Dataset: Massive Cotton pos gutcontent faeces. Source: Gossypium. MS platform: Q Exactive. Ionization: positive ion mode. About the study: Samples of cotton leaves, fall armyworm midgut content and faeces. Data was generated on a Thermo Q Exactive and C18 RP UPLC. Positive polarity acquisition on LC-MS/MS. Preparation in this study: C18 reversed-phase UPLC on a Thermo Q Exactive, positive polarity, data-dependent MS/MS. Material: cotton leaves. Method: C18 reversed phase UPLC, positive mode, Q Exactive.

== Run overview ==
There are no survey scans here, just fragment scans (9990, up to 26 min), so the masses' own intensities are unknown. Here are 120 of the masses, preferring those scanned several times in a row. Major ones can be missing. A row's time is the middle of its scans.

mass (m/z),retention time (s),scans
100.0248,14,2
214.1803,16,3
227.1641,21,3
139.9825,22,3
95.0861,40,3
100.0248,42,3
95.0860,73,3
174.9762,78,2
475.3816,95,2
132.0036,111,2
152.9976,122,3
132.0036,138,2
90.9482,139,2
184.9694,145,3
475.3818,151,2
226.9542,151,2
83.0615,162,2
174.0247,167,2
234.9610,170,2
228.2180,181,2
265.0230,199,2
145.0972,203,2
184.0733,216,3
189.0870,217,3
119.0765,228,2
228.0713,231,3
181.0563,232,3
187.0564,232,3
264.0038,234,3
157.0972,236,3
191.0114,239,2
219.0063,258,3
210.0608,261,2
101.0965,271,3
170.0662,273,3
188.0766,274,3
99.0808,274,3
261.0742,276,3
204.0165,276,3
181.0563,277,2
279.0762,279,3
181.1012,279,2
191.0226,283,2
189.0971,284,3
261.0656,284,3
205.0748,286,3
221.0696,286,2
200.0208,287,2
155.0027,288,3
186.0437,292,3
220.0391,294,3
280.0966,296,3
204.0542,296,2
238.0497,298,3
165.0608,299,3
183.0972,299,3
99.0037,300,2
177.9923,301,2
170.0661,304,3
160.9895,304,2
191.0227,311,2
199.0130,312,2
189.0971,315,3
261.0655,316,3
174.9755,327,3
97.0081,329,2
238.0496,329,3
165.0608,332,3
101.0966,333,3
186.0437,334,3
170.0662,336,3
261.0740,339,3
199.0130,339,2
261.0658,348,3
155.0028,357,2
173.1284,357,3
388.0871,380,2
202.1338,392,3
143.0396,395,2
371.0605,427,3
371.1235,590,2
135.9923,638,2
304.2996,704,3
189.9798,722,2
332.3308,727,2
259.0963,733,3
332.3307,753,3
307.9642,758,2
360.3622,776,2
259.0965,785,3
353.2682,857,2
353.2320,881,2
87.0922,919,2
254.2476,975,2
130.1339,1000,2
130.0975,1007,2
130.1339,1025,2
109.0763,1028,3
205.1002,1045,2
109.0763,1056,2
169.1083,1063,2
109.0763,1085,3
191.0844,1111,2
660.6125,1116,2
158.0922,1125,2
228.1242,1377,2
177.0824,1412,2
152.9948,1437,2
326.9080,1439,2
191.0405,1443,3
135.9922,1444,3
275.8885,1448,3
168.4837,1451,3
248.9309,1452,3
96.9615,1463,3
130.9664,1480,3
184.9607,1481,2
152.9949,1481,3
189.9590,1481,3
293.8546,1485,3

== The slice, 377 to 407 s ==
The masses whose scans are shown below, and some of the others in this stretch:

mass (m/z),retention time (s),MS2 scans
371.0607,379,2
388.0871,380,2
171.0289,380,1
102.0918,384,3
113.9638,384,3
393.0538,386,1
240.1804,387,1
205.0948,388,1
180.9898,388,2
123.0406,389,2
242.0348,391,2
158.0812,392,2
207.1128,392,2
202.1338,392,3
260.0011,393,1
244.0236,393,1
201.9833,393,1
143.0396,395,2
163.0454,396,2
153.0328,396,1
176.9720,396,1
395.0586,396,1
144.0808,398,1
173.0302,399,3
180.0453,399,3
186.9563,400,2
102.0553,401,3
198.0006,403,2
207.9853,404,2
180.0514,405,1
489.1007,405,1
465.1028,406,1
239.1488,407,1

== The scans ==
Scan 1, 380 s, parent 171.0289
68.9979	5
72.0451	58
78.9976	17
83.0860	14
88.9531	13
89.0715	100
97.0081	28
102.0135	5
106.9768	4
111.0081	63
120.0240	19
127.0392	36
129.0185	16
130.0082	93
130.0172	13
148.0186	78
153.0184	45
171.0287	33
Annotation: Ion C7H7O5+, likely [M+H]+ of C7H6O5; structure open.

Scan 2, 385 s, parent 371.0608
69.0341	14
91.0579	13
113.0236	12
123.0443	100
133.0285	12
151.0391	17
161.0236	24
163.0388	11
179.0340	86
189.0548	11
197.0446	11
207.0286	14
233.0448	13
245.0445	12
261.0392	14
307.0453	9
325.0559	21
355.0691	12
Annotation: Ion formula C15H15O11+; adduct and structure open.
Annotated peaks:
- 69.0341 C4H5O+
- 113.0236 C5H5O3+
- 123.0443 C7H7O2+
- 133.0285 C8H5O2+
- 151.0391 C8H7O3+
- 161.0236 C9H5O3+
- 163.0388 C9H7O3+
- 179.0340 C9H7O4+
- 189.0548 C11H9O3+
- 197.0446 C9H9O5+
- 207.0286 C10H7O5+
- 233.0448 C12H9O5+
- 245.0445 C13H9O5+
- 261.0392 C13H9O6+
- 307.0453 C14H11O8+ (CH2O2 + H2O lost)
- 325.0559 C14H13O9+ (CH2O2 lost)

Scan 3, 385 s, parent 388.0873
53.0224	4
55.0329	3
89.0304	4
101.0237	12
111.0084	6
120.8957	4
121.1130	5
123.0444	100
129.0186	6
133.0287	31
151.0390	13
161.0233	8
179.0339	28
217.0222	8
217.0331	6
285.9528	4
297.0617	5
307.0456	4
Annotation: Ion formula C15H18NO11+; adduct and structure open.
Annotated peaks:
- 101.0237 C4H5O3+
- 111.0084 C5H3O3+
- 123.0444 C7H7O2+
- 129.0186 C5H5O4+
- 133.0287 C8H5O2+
- 151.0390 C8H7O3+
- 161.0233 C9H5O3+
- 179.0339 C9H7O4+
- 297.0617 C13H13O8+ (C2H5NO3 lost)
- 307.0456 C14H11O8+

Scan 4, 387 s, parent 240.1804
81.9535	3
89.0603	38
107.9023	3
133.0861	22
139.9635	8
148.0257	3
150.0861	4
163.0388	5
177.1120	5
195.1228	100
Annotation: Ion C10H26NO5+, likely [M+NH4]+ of C10H22O5; structure open. Class: Organooxygen compounds.
Annotated peaks:
- 89.0603 C4H9O2+
- 177.1120 C8H17O4+
- 195.1228 C8H19O5+ (C2H7N lost)
Possible structures for C10H22O5 [M+NH4]+ (probability):
- 55% 3,6,9,12-Tetraoxatetradecan-1-ol, CCOCCOCCOCCOCCO
- 45% none of these

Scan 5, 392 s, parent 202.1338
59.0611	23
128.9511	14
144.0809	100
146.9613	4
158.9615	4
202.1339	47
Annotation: Ion formula C12H16N3+; adduct and structure open. Class: Indoles and derivatives.
Annotated peaks:
- 59.0611 C2H7N2+
- 144.0809 C10H10N+ (C2H6N2 lost)
- 202.1339 precursor

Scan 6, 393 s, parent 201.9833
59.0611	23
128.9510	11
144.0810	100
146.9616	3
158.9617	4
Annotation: Likely inorganic or metal-containing ion. This scan alone may not settle the call.

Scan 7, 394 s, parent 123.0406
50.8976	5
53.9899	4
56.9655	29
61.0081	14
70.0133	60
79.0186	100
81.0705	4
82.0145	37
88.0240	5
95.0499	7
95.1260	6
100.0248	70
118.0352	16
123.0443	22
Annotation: Reads as magnesium adduct ion (MgC4H7N2O+).

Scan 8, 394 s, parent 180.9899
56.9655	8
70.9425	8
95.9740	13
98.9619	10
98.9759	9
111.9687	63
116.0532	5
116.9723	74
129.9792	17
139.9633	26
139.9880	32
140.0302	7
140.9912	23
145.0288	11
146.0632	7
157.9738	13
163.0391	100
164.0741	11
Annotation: Likely inorganic or metal-containing ion. This scan alone may not settle the call.

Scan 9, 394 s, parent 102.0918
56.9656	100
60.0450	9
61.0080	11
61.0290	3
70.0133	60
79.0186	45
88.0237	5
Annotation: Best ion formula, uncertain: C5H12NO+. Another ion of the same compound would help confirm this. Much of the strong signal is not assigned to this ion.

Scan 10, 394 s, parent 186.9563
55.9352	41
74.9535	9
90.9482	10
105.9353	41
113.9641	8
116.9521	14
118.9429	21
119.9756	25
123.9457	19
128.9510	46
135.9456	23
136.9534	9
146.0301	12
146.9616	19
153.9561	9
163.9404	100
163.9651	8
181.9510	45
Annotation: Likely inorganic or metal-containing ion.

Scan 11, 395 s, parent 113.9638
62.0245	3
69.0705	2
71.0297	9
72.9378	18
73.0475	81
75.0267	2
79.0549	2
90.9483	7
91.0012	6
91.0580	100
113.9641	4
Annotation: Reads as iron adduct ion (FeC2H4NO+). This scan alone may not settle the call.

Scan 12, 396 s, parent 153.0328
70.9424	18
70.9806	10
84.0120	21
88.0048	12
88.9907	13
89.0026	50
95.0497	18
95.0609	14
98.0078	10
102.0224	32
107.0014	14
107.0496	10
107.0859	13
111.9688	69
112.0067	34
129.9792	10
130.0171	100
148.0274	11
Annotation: Reads as magnesium adduct ion (MgC5H9N2S+).

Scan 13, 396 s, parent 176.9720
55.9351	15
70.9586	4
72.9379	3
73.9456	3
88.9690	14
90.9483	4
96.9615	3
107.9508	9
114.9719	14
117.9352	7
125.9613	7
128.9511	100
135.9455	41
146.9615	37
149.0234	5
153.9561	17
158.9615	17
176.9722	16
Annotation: Likely inorganic or metal-containing ion.

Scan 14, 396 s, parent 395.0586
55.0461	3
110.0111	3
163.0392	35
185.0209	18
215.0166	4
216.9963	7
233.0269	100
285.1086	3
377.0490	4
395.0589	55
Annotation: Tentatively 2-O-caffeoylglucaric acid, O=C(C=Cc1ccc(O)c(O)c1)OC(C(=O)O)C(O)C(O)C(O)C(=O)O (C15H16O11, [M+Na]+). Class: Organooxygen compounds.
Annotated peaks:
- 163.0392 C9H7O3+
- 185.0209 C9H6NaO3+
- 216.9963 C5H6NaO8+
- 233.0269 C6H10NaO8+
- 377.0490 C15H14NaO10+ (H2O lost)
- 395.0589 precursor
Possible structures for C15H16O11 [M+Na]+ (probability):
- 59% 2-O-caffeoylglucaric acid, O=C(C=Cc1ccc(O)c(O)c1)OC(C(=O)O)C(O)C(O)C(O)C(=O)O
- 4% O=C(C=Cc1ccc(O)c(O)c1)OC(=O)C(O)C(O)C(O)C(O)C(=O)O
- 37% none of these

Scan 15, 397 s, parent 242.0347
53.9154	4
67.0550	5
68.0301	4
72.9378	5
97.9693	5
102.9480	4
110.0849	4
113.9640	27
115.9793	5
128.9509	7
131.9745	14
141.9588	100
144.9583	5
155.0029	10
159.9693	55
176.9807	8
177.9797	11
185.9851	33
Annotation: Likely inorganic or metal-containing ion.

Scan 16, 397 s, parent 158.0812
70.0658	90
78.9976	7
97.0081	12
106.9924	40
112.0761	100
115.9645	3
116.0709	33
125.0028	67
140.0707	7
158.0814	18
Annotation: [M+H]+ of C7H11NO3, probably N-acetylproline, CC(=O)N1CCCC1C(=O)O. Class: Carboxylic acids and derivatives.
Annotated peaks:
- 70.0658 C4H8N+ pyrrolinium (proline/pyrrolidine immonium)
- 112.0761 C6H10NO+ (CH2O2 lost)
- 116.0709 C5H10NO2+ (C2H2O lost)
- 140.0707 C7H10NO2+ (H2O lost)
- 158.0814 precursor
Possible structures for C7H11NO3 [M+H]+ (probability):
- 79% N-acetylproline, CC(=O)N1CCCC1C(=O)O
- 3% 2-acetamidopent-4-enoic acid, C=CCC(NC(C)=O)C(=O)O
- 18% none of these

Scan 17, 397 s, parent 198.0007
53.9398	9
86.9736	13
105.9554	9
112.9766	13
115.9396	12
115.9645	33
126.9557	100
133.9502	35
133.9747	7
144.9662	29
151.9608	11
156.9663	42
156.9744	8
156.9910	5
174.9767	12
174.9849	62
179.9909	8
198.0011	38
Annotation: Likely inorganic or metal-containing ion.

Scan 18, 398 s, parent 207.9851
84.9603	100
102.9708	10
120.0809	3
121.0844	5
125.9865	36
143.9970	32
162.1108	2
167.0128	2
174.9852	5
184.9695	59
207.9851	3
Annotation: Likely inorganic or metal-containing ion.

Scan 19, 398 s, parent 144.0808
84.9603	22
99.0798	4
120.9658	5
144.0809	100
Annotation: Best ion formula, uncertain: C10H10N+.

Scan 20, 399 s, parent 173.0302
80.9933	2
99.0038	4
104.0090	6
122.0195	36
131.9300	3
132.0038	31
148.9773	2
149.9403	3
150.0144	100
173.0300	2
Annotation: Likely inorganic or metal-containing ion. This scan alone may not settle the call.

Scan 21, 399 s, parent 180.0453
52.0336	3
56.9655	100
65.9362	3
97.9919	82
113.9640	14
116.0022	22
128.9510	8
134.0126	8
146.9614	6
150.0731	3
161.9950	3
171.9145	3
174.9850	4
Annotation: Reads as calcium adduct ion (CaC6H10N3O+).

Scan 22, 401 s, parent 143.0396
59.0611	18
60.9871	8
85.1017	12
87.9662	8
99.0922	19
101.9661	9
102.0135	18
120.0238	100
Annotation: Formula: undetermined. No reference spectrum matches.

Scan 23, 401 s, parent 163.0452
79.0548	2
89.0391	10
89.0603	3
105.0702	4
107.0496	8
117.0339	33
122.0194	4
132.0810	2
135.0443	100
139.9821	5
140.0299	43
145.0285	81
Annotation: By mass alone: 89.0391 C7H5+. Formula: undetermined. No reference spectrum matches.

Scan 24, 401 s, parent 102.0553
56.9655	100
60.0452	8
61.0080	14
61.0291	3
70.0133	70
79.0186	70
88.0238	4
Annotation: Best ion formula, uncertain: C4H8NO2+. Much of the strong signal is not assigned to this ion.

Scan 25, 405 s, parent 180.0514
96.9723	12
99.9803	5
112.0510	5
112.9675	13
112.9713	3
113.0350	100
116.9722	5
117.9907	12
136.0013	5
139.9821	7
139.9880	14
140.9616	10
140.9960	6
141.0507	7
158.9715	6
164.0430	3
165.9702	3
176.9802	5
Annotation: Ion C6H6N5O2+, likely [M+H]+ of C6H5N5O2; structure open.
Annotated peaks:
- 112.0510 C4H6N3O+ (C2N2O lost)
- 113.0350 C4H5N2O2+ (C2HN3 lost)

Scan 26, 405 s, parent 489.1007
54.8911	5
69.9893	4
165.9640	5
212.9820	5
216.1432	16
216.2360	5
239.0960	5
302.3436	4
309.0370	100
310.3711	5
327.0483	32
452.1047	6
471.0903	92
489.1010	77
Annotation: Ion C21H22NaO12+, likely [M+Na]+ of C21H22O12; structure open.
Annotated peaks:
- 309.0370 C15H10NaO6+
- 327.0483 C15H12NaO7+
- 471.0903 C21H20NaO11+ (H2O lost)
- 489.1010 precursor

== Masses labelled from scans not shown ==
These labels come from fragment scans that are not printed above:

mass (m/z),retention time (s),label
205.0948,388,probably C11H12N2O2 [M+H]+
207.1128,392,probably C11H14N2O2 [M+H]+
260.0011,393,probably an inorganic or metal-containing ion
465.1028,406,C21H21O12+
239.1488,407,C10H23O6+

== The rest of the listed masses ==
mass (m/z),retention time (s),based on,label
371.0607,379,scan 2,C15H15O11+
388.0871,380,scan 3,C15H18NO11+
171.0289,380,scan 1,probably C7H6O5 [M+H]+
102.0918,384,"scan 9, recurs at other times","tentatively C5H12NO+ (the spectrum may be mixed) (perhaps background, or a peak's tail)"
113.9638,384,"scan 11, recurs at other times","probably an iron adduct ion (perhaps background, or a peak's tail)"
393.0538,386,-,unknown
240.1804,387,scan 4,probably C10H22O5 [M+NH4]+
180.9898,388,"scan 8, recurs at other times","probably an inorganic or metal-containing ion (perhaps background, or a peak's tail)"
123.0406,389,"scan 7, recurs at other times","probably a magnesium adduct ion (perhaps background, or a peak's tail)"
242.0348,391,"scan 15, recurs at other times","probably an inorganic or metal-containing ion (perhaps background, or a peak's tail)"
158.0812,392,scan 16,"likely N-acetylproline, C7H11NO3 [M+H]+"
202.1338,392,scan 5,C12H16N3+
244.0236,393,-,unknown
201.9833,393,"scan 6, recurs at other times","probably an inorganic or metal-containing ion (perhaps background, or a peak's tail)"
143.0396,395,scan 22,unknown
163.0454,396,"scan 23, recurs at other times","unknown (perhaps background, or a peak's tail)"
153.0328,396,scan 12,probably a magnesium adduct ion
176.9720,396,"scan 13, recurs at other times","probably an inorganic or metal-containing ion (perhaps background, or a peak's tail)"
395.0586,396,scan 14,"tentatively 2-O-caffeoylglucaric acid, C15H16O11 [M+Na]+"
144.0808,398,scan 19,tentatively C10H10N+
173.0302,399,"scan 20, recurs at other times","probably an inorganic or metal-containing ion (perhaps background, or a peak's tail)"
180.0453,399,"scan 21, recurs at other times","probably a calcium adduct ion (perhaps background, or a peak's tail)"
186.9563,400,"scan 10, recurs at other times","probably an inorganic or metal-containing ion (perhaps background, or a peak's tail)"
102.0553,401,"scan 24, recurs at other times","tentatively C4H8NO2+ (the spectrum may be mixed) (perhaps background, or a peak's tail)"
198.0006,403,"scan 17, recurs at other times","probably an inorganic or metal-containing ion (perhaps background, or a peak's tail)"
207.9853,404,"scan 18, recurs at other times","probably an inorganic or metal-containing ion (perhaps background, or a peak's tail)"
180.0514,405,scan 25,probably C6H5N5O2 [M+H]+
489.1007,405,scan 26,probably C21H22O12 [M+Na]+